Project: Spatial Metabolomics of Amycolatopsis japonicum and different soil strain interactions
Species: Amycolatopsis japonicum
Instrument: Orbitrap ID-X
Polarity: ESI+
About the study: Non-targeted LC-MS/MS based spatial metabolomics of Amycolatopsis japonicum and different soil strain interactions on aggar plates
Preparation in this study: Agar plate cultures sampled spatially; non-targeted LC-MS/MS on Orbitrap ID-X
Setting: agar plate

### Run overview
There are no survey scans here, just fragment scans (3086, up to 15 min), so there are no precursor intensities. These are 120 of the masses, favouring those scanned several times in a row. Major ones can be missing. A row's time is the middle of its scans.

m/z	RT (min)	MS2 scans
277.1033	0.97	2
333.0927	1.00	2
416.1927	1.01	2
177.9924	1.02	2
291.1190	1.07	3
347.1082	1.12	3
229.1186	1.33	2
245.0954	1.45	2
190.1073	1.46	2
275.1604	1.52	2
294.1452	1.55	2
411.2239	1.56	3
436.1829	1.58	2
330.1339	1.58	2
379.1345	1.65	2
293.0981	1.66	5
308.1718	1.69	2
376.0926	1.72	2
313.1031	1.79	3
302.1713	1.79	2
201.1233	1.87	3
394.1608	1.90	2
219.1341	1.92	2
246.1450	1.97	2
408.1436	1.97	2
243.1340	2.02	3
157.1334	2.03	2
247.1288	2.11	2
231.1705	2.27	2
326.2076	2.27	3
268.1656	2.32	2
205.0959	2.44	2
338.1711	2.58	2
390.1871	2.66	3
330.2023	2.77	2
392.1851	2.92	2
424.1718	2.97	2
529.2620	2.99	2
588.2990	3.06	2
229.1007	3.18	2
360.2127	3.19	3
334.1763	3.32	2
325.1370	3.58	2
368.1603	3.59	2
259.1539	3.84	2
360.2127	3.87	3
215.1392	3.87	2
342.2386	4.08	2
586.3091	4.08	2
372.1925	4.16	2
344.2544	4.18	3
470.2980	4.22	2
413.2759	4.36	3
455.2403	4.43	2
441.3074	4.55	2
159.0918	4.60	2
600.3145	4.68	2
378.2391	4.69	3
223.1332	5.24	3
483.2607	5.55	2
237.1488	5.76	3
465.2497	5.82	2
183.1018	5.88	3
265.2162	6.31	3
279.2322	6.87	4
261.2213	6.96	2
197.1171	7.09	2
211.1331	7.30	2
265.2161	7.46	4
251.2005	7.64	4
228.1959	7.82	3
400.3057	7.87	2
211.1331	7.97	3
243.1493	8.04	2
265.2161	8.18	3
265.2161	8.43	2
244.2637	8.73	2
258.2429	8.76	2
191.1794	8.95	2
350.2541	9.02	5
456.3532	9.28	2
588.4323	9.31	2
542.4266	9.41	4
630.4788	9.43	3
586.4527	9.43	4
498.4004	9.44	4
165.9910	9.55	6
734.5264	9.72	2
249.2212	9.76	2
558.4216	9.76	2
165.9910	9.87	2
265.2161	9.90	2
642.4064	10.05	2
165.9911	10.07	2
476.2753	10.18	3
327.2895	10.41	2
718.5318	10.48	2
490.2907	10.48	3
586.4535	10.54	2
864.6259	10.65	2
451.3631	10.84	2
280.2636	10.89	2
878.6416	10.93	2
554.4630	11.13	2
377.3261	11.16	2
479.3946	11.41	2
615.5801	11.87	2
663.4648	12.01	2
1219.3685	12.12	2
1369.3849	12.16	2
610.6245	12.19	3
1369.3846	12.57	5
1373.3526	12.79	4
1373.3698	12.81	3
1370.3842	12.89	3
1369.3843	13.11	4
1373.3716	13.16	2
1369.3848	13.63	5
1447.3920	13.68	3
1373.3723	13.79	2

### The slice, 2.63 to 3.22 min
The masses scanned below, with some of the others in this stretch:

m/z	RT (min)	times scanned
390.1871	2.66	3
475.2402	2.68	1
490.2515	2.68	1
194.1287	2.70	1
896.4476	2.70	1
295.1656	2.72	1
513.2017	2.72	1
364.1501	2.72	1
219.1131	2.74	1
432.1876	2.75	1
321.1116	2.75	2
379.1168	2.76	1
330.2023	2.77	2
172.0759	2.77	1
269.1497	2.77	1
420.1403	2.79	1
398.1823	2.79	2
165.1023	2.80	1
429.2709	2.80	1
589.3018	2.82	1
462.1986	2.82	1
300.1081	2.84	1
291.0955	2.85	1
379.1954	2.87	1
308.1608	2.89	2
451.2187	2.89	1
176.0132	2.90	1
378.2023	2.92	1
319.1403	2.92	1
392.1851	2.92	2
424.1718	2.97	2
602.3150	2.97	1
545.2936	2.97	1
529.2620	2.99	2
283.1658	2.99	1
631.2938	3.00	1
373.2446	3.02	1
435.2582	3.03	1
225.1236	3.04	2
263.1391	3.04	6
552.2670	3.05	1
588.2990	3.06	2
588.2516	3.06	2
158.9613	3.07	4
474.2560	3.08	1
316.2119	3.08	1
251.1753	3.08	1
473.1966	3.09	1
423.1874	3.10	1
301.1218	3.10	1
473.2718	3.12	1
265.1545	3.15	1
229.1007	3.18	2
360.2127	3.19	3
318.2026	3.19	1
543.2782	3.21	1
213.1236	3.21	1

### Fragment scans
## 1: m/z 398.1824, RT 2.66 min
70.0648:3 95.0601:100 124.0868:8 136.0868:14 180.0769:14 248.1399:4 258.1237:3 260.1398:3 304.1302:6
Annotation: Likely formula C20H23N5O4 ([M+H]+, ion C20H24N5O4+). (p = 0.89).
Annotated peaks: m/z 95.0601 C5H7N2+; m/z 124.0868 C6H10N3+; m/z 136.0868 C7H10N3+; m/z 180.0769 C8H10N3O2+; m/z 248.1399 C13H18N3O2+

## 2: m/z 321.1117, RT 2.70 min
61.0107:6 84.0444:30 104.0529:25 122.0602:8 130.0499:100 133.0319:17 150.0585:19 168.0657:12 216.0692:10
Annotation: Likely formula C12H20N2O6S ([M+H]+, ion C12H21N2O6S+). (p = 1.00).
Annotated peaks: m/z 61.0107 C2H5S+; m/z 84.0444 C4H6NO+; m/z 104.0529 C4H10NS+; m/z 122.0602 C7H8NO+; m/z 130.0499 C5H8NO3+; m/z 133.0319 C5H9O2S+; m/z 150.0585 C5H12NO2S+; m/z 168.0657 C8H10NO3+; m/z 216.0692 C9H14NO3S+
Possible structures for C12H20N2O6S [M+H]+ (probability): CSCCC(NC(=O)CCC(NC(C)=O)C(=O)O)C(=O)O (in silico) (22%); other (78%)

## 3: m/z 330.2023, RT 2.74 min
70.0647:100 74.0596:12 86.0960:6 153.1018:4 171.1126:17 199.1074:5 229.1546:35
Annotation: Likely formula C15H27N3O5 ([M+H]+, ion C15H28N3O5+). (p = 0.99).
Annotated peaks: m/z 70.0647 C4H8N+; m/z 74.0596 C3H8NO+; m/z 86.0960 C5H12N+; m/z 153.1018 C8H13N2O+; m/z 171.1126 C8H15N2O2+; m/z 199.1074 C9H15N2O3+; m/z 229.1546 C11H21N2O3+
Possible structures for C15H27N3O5 [M+H]+ (probability): Thr-Pro-Ile, CCC(C)C(NC(=O)C1CCCN1C(=O)C(N)C(C)O)C(=O)O (50%); Thr-Pro-Leu, CC(C)CC(NC(=O)C1CCCN1C(=O)C(N)C(C)O)C(=O)O (9%); other (41%)

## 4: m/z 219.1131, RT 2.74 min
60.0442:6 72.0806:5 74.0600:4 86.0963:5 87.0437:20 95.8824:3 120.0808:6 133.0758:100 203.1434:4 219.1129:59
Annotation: Likely formula C12H14N2O2 ([M+H]+, ion C12H15N2O2+). (p = 0.71).
Annotated peaks: m/z 60.0442 C2H6NO+; m/z 72.0806 C4H10N+; m/z 74.0600 C3H8NO+; m/z 87.0437 C4H7O2+; m/z 120.0808 C8H10N+ (C4H5NO2 lost); m/z 133.0758 C8H9N2+ (C4H6O2 lost); m/z 219.1129 C12H15N2O2+ (precursor)

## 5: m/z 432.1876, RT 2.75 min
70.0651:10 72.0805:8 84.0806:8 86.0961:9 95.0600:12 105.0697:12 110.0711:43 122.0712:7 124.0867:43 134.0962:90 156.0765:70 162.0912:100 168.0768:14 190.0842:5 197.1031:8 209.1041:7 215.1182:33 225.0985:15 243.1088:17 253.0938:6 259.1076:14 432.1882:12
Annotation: Likely formula C20H25N5O6 ([M+H]+, ion C20H26N5O6+). (p = 0.92). Class: Carboxylic acids and derivatives.
Annotated peaks: m/z 70.0651 C4H8N+; m/z 72.0805 C4H10N+; m/z 84.0806 C5H10N+; m/z 86.0961 C5H12N+; m/z 95.0600 C5H7N2+; m/z 105.0697 C8H9+; m/z 110.0711 C5H8N3+; m/z 122.0712 C6H8N3+; m/z 124.0867 C6H10N3+; m/z 134.0962 C9H12N+; m/z 156.0765 C6H10N3O2+; m/z 162.0912 C10H12NO+; m/z 168.0768 C7H10N3O2+; m/z 197.1031 C8H13N4O2+; m/z 215.1182 C13H15N2O+; m/z 225.0985 C9H13N4O3+; m/z 243.1088 C9H15N4O4+; m/z 259.1076 C14H15N2O3+; m/z 432.1882 C20H26N5O6+ (precursor)

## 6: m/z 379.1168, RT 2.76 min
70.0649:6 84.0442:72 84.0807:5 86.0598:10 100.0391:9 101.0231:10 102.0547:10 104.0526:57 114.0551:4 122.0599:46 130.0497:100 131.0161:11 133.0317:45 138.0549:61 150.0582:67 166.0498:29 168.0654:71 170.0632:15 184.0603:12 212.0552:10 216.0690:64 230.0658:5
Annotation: Likely formula C14H22N2O8S ([M+H]+, ion C14H23N2O8S+). (p = 0.99).
Annotated peaks: m/z 70.0649 C4H8N+; m/z 84.0442 C4H6NO+; m/z 84.0807 C5H10N+; m/z 86.0598 C4H8NO+; m/z 100.0391 C4H6NO2+; m/z 101.0231 C4H5O3+; m/z 102.0547 C4H8NO2+; m/z 104.0526 C4H10NS+; m/z 114.0551 C5H8NO2+; m/z 122.0599 C7H8NO+; m/z 130.0497 C5H8NO3+; m/z 131.0161 C5H7O2S+; m/z 133.0317 C5H9O2S+; m/z 138.0549 C7H8NO2+; m/z 150.0582 C5H12NO2S+; m/z 166.0498 C8H8NO3+; m/z 168.0654 C8H10NO3+; m/z 170.0632 C8H12NOS+; m/z 184.0603 C8H10NO4+; m/z 212.0552 C9H10NO5+; m/z 216.0690 C9H14NO3S+; m/z 230.0658 C9H12NO6+
Possible structures for C14H22N2O8S [M+H]+ (probability): CSCCC(NC(=O)CCC(NC(=O)CCC(=O)O)C(=O)O)C(=O)O (in silico) (21%); other (79%)

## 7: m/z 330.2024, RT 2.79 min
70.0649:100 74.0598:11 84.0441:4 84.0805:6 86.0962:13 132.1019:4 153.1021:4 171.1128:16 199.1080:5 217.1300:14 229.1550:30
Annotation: Likely formula C15H27N3O5 ([M+H]+, ion C15H28N3O5+). (p = 0.96).
Annotated peaks: m/z 70.0649 C4H8N+; m/z 74.0598 C3H8NO+; m/z 84.0805 C5H10N+; m/z 86.0962 C5H12N+; m/z 132.1019 C6H14NO2+; m/z 153.1021 C8H13N2O+; m/z 171.1128 C8H15N2O2+; m/z 199.1080 C9H15N2O3+; m/z 229.1550 C11H21N2O3+
Possible structures for C15H27N3O5 [M+H]+ (probability): Thr-Pro-Ile, CCC(C)C(NC(=O)C1CCCN1C(=O)C(N)C(C)O)C(=O)O (50%); Thr-Pro-Leu, CC(C)CC(NC(=O)C1CCCN1C(=O)C(N)C(C)O)C(=O)O (9%); other (41%)

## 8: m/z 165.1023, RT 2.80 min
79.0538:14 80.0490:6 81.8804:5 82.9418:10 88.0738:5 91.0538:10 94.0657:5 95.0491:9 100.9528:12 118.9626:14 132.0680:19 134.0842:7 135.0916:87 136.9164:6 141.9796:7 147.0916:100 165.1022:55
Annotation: Ion formula C9H13N2O+; adduct and structure open. (p = 1.00).
Annotated peaks: m/z 79.0538 C6H7+ (C3H6N2O lost); m/z 80.0490 C5H6N+ (C4H7NO lost); m/z 91.0538 C7H7+ (C2H6N2O lost); m/z 94.0657 C6H8N+ (C3H5NO lost); m/z 95.0491 C6H7O+ (C3H6N2 lost); m/z 132.0680 C8H8N2+•; m/z 135.0916 C8H11N2+ (CH2O lost); m/z 147.0916 C9H11N2+ (H2O lost); m/z 165.1022 C9H13N2O+ (precursor)

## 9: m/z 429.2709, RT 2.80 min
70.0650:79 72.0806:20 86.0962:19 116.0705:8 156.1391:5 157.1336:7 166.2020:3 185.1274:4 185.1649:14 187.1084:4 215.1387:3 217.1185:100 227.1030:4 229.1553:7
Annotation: Likely formula C20H36N4O6 ([M+H]+, ion C20H37N4O6+). (p = 0.98).
Annotated peaks: m/z 70.0650 C4H8N+; m/z 72.0806 C4H10N+; m/z 86.0962 C5H12N+; m/z 116.0705 C5H10NO2+; m/z 157.1336 C8H17N2O+; m/z 185.1649 C10H21N2O+; m/z 187.1084 C8H15N2O3+; m/z 217.1185 C9H17N2O4+; m/z 227.1030 C10H15N2O4+

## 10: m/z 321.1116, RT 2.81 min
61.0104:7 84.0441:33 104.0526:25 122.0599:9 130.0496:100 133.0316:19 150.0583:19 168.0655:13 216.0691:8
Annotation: Likely formula C12H20N2O6S ([M+H]+, ion C12H21N2O6S+). (p = 1.00). Class: Carboxylic acids and derivatives.
Annotated peaks: m/z 61.0104 C2H5S+; m/z 84.0441 C4H6NO+; m/z 104.0526 C4H10NS+; m/z 122.0599 C7H8NO+; m/z 130.0496 C5H8NO3+; m/z 133.0316 C5H9O2S+; m/z 150.0583 C5H12NO2S+; m/z 168.0655 C8H10NO3+; m/z 216.0691 C9H14NO3S+
Possible structures for C12H20N2O6S [M+H]+ (probability): CSCCC(NC(=O)CCC(NC(C)=O)C(=O)O)C(=O)O (in silico) (22%); other (78%)

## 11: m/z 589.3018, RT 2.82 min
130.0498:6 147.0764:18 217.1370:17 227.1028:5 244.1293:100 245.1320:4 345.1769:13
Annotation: Likely formula C25H44N6O8S ([M+H]+, ion C25H45N6O8S+). (p = 1.00).
Annotated peaks: m/z 130.0498 C5H8NO3+; m/z 147.0764 C5H11N2O3+; m/z 217.1370 C10H21N2OS+; m/z 244.1293 C10H18N3O4+; m/z 345.1769 C14H25N4O6+

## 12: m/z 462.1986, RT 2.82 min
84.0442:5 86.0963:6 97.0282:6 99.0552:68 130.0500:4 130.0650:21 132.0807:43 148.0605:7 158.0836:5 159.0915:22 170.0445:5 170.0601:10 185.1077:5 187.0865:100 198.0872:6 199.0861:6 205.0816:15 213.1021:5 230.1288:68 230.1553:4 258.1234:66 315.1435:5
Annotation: Likely formula C21H27N5O7 ([M+H]+, ion C21H28N5O7+). (p = 1.00).
Annotated peaks: m/z 84.0442 C4H6NO+; m/z 86.0963 C5H12N+; m/z 97.0282 C5H5O2+; m/z 99.0552 C4H7N2O+; m/z 130.0500 C5H8NO3+; m/z 130.0650 C9H8N+; m/z 132.0807 C9H10N+; m/z 148.0605 C5H10NO4+; m/z 159.0915 C10H11N2+; m/z 170.0445 C7H8NO4+; m/z 170.0601 C11H8NO+; m/z 185.1077 C12H13N2+; m/z 187.0865 C11H11N2O+; m/z 198.0872 C8H12N3O3+; m/z 199.0861 C12H11N2O+; m/z 205.0816 C7H13N2O5+; m/z 213.1021 C13H13N2O+; m/z 230.1288 C13H16N3O+; m/z 258.1234 C14H16N3O2+; m/z 315.1435 C15H23O7+
Possible structures for C21H27N5O7 [M+H]+ (probability): CC(N)C(=O)NC(Cc1c[nH]c2ccccc12)C(=O)NCC(=O)NC(CCC(=O)O)C(=O)O (in silico) (15%); other (85%)

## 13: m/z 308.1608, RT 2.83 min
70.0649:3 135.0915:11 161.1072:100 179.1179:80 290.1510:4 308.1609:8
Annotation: Tentative composition C15H22N3O4+. (p = 0.56).
Annotated peaks: m/z 135.0915 C8H11N2+; m/z 161.1072 C10H13N2+; m/z 179.1179 C10H15N2O+; m/z 308.1609 C15H22N3O4+ (precursor)

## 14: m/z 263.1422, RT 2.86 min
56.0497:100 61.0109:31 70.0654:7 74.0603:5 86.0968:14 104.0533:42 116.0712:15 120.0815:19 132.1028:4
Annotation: Likely formula C11H22N2O3S ([M+H]+, ion C11H23N2O3S+). (p = 0.97).
Annotated peaks: m/z 56.0497 C3H6N+; m/z 61.0109 C2H5S+; m/z 70.0654 C4H8N+; m/z 74.0603 C3H8NO+; m/z 86.0968 C5H12N+; m/z 104.0533 C4H10NS+; m/z 116.0712 C5H10NO2+; m/z 120.0815 C8H10N+

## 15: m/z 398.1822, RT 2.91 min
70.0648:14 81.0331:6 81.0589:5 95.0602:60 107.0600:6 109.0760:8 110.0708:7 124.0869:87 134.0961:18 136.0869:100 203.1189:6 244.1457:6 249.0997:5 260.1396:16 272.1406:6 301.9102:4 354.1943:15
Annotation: Ion formula C20H24N5O4+; adduct and structure open. (p = 0.93).
Annotated peaks: m/z 70.0648 C4H8N+; m/z 81.0331 C5H5O+; m/z 95.0602 C5H7N2+; m/z 107.0600 C6H7N2+; m/z 109.0760 C6H9N2+; m/z 110.0708 C5H8N3+; m/z 124.0869 C6H10N3+; m/z 134.0961 C9H12N+; m/z 136.0869 C7H10N3+; m/z 260.1396 C14H18N3O2+

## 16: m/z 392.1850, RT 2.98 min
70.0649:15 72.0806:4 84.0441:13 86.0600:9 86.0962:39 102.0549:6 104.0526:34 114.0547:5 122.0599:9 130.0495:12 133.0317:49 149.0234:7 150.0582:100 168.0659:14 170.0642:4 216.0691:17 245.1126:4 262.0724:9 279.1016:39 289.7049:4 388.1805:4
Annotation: Likely formula C16H29N3O6S ([M+H]+, ion C16H30N3O6S+). (p = 1.00).
Annotated peaks: m/z 70.0649 C4H8N+; m/z 72.0806 C4H10N+; m/z 84.0441 C4H6NO+; m/z 86.0600 C4H8NO+; m/z 86.0962 C5H12N+; m/z 102.0549 C4H8NO2+; m/z 104.0526 C4H10NS+; m/z 114.0547 C5H8NO2+; m/z 122.0599 C7H8NO+; m/z 130.0495 C5H8NO3+; m/z 133.0317 C5H9O2S+; m/z 149.0234 C8H5O3+; m/z 150.0582 C5H12NO2S+; m/z 168.0659 C8H10NO3+; m/z 216.0691 C9H14NO3S+; m/z 245.1126 C10H17N2O5+
Possible structures for C16H29N3O6S [M+H]+ (probability): CCC(C)C(N)C(=O)NC(CCC(=O)NC(CCSC)C(=O)O)C(=O)O (in silico) (8%); CSCCC(NC(=O)CCC(NC(=O)C(N)CC(C)C)C(=O)O)C(=O)O (in silico) (6%); other (86%)

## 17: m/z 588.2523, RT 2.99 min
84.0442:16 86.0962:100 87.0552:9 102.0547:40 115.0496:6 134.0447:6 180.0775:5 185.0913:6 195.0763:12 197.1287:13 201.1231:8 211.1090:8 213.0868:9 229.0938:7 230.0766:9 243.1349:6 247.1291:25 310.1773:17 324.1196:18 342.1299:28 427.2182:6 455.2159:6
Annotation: Likely formula C24H37N5O12 ([M+H]+, ion C24H38N5O12+). (p = 0.94).
Annotated peaks: m/z 84.0442 C4H6NO+; m/z 86.0962 C5H12N+; m/z 87.0552 C3H7N2O+; m/z 102.0547 C4H8NO2+; m/z 115.0496 C4H7N2O2+; m/z 134.0447 C4H8NO4+; m/z 185.0913 C8H13N2O3+; m/z 195.0763 C9H11N2O3+; m/z 197.1287 C10H17N2O2+; m/z 201.1231 C9H17N2O3+; m/z 213.0868 C9H13N2O4+; m/z 230.0766 C8H12N3O5+; m/z 247.1291 C10H19N2O5+; m/z 342.1299 C14H20N3O7+

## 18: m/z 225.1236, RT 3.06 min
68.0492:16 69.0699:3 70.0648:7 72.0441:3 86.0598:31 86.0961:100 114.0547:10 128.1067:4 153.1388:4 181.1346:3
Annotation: Ion formula C11H17N2O3+; adduct and structure open. (p = 0.99).
Annotated peaks: m/z 68.0492 C4H6N+; m/z 70.0648 C4H8N+; m/z 86.0598 C4H8NO+; m/z 86.0961 C5H12N+; m/z 114.0547 C5H8NO2+

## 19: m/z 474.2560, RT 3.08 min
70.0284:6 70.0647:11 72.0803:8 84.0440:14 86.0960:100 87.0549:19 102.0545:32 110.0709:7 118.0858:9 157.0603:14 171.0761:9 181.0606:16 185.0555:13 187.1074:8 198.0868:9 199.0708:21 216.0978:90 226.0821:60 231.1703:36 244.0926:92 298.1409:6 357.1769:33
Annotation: Likely formula C20H35N5O8 ([M+H]+, ion C20H36N5O8+). (p = 0.99).
Annotated peaks: m/z 70.0284 C3H4NO+; m/z 70.0647 C4H8N+; m/z 72.0803 C4H10N+; m/z 84.0440 C4H6NO+; m/z 86.0960 C5H12N+; m/z 87.0549 C3H7N2O+; m/z 102.0545 C4H8NO2+; m/z 110.0709 C5H8N3+; m/z 118.0858 C5H12NO2+; m/z 157.0603 C6H9N2O3+; m/z 171.0761 C7H11N2O3+; m/z 181.0606 C8H9N2O3+; m/z 185.0555 C7H9N2O4+; m/z 187.1074 C8H15N2O3+; m/z 198.0868 C8H12N3O3+; m/z 199.0708 C8H11N2O4+; m/z 216.0978 C8H14N3O4+; m/z 226.0821 C9H12N3O4+; m/z 231.1703 C11H23N2O3+; m/z 244.0926 C9H14N3O5+; m/z 357.1769 C15H25N4O6+
Possible structures for C20H35N5O8 [M+H]+ (probability): CC(C)CC(NC(=O)C(CCC(=O)O)NC(=O)C(N)CC(N)=O)C(=O)NC(C(=O)O)C(C)C (in silico) (10%); CCC(C)C(NC(=O)C(CCC(=O)O)NC(=O)C(N)CC(N)=O)C(=O)NC(C(=O)O)C(C)C (in silico) (3%); other (87%)

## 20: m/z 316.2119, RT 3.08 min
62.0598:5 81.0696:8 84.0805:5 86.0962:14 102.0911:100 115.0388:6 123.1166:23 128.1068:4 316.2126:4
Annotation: Likely formula C16H29NO5 ([M+H]+, ion C16H30NO5+). (p = 0.97).
Annotated peaks: m/z 62.0598 C2H8NO+; m/z 81.0696 C6H9+; m/z 84.0805 C5H10N+; m/z 86.0962 C5H12N+; m/z 102.0911 C5H12NO+; m/z 115.0388 C5H7O3+; m/z 123.1166 C9H15+; m/z 128.1068 C7H14NO+; m/z 316.2126 C16H30NO5+ (precursor)
Possible structures for C16H29NO5 [M+H]+ (probability): COC(=O)CCC(=O)OCCN1C(C)(C)CC(O)CC1(C)C (10%); CC1(C)CC(OC(=O)CCCC(=O)O)CC(C)(C)N1CCO (in silico) (4%); COC(=O)CCC(=O)OC1CC(C)(C)N(CCO)C(C)(C)C1 (in silico) (4%); other (82%)

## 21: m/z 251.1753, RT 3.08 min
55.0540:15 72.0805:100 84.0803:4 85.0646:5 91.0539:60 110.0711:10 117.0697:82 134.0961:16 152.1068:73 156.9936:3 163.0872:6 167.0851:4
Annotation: Likely formula C14H22N2O2 ([M+H]+, ion C14H23N2O2+). (p = 1.00). Class: Carboxylic acids and derivatives.
Annotated peaks: m/z 55.0540 C4H7+; m/z 72.0805 C4H10N+; m/z 85.0646 C5H9O+; m/z 91.0539 C7H7+; m/z 117.0697 C9H9+; m/z 134.0961 C9H12N+; m/z 152.1068 C9H14NO+ (C5H9NO lost); m/z 163.0872 C9H11N2O+ (C5H12O lost)

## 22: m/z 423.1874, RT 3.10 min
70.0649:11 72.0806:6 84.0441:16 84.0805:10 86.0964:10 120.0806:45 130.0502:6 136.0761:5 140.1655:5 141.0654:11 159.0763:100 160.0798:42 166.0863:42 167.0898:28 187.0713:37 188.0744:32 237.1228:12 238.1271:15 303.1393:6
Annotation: Likely formula C19H26N4O7 ([M+H]+, ion C19H27N4O7+). (p = 0.94).
Annotated peaks: m/z 70.0649 C4H8N+; m/z 72.0806 C4H10N+; m/z 84.0441 C4H6NO+; m/z 84.0805 C5H10N+; m/z 86.0964 C5H12N+; m/z 120.0806 C8H10N+; m/z 130.0502 C5H8NO3+; m/z 136.0761 C8H10NO+; m/z 141.0654 C6H9N2O2+; m/z 159.0763 C6H11N2O3+; m/z 166.0863 C9H12NO2+; m/z 187.0713 C7H11N2O4+; m/z 237.1228 C12H17N2O3+
Possible structures for C19H26N4O7 [M+H]+ (probability): CC(NC(=O)C(N)CC(=O)O)C(=O)NC(C)C(=O)NC(Cc1ccccc1)C(=O)O (in silico) (12%); other (88%)

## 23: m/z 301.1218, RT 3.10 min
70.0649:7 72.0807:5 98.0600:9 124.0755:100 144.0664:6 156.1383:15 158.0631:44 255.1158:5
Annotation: Likely formula C13H20N2O4S ([M+H]+, ion C13H21N2O4S+). (p = 0.86).
Annotated peaks: m/z 70.0649 C4H8N+; m/z 72.0807 C4H10N+; m/z 98.0600 C5H8NO+; m/z 124.0755 C7H10NO+; m/z 156.1383 C9H18NO+; m/z 158.0631 C7H12NOS+; m/z 255.1158 C12H19N2O2S+ (CH2O2 lost)

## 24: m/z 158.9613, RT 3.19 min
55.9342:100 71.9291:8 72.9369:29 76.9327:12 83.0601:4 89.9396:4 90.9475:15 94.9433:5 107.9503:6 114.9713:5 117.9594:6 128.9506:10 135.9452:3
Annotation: Reads as salt cluster ion. (p = 0.80)

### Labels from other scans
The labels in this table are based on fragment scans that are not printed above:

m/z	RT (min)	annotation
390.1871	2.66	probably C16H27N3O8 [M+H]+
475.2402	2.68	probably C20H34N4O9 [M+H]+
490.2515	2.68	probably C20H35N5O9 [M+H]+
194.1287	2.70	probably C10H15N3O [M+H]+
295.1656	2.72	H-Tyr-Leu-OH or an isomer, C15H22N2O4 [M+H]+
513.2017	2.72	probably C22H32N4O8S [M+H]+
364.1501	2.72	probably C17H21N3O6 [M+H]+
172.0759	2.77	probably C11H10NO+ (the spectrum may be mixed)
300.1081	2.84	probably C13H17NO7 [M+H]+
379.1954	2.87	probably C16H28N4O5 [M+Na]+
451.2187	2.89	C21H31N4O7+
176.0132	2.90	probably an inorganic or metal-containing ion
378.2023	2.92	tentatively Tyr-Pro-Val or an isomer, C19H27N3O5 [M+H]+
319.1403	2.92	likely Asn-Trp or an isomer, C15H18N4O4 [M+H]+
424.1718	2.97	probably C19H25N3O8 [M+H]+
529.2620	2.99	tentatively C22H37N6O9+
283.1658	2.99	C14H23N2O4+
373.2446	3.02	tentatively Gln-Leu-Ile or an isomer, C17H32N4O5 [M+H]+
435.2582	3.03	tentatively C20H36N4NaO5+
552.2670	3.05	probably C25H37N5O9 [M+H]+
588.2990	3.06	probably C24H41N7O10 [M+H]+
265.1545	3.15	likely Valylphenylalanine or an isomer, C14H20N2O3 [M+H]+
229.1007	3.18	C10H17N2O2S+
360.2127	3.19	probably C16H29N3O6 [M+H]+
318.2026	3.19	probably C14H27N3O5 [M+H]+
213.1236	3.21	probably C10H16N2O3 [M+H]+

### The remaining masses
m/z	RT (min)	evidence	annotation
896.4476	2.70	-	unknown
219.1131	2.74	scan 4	probably C12H14N2O2 [M+H]+
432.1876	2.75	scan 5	probably C20H25N5O6 [M+H]+
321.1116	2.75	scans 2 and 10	probably C12H20N2O6S [M+H]+
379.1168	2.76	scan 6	probably C14H22N2O8S [M+H]+
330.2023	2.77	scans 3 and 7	probably C15H27N3O5 [M+H]+
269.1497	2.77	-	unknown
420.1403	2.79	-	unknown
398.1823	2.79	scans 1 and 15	probably C20H23N5O4 [M+H]+
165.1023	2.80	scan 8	C9H13N2O+
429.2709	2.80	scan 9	probably C20H36N4O6 [M+H]+
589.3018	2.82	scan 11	probably C25H44N6O8S [M+H]+
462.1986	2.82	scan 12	probably C21H27N5O7 [M+H]+
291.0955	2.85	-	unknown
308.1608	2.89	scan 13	tentatively C15H22N3O4+
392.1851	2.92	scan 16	probably C16H29N3O6S [M+H]+
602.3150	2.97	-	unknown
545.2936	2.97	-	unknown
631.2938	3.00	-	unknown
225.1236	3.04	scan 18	C11H17N2O3+
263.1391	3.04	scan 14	probably C11H22N2O3S [M+H]+
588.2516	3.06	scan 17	probably C24H37N5O12 [M+H]+
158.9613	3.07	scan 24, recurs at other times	probably a salt cluster ion (perhaps background, or a peak's tail)
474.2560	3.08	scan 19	probably C20H35N5O8 [M+H]+
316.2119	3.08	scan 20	probably C16H29NO5 [M+H]+
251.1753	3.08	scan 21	probably C14H22N2O2 [M+H]+
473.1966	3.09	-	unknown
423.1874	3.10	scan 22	probably C19H26N4O7 [M+H]+
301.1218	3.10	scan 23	probably C13H20N2O4S [M+H]+
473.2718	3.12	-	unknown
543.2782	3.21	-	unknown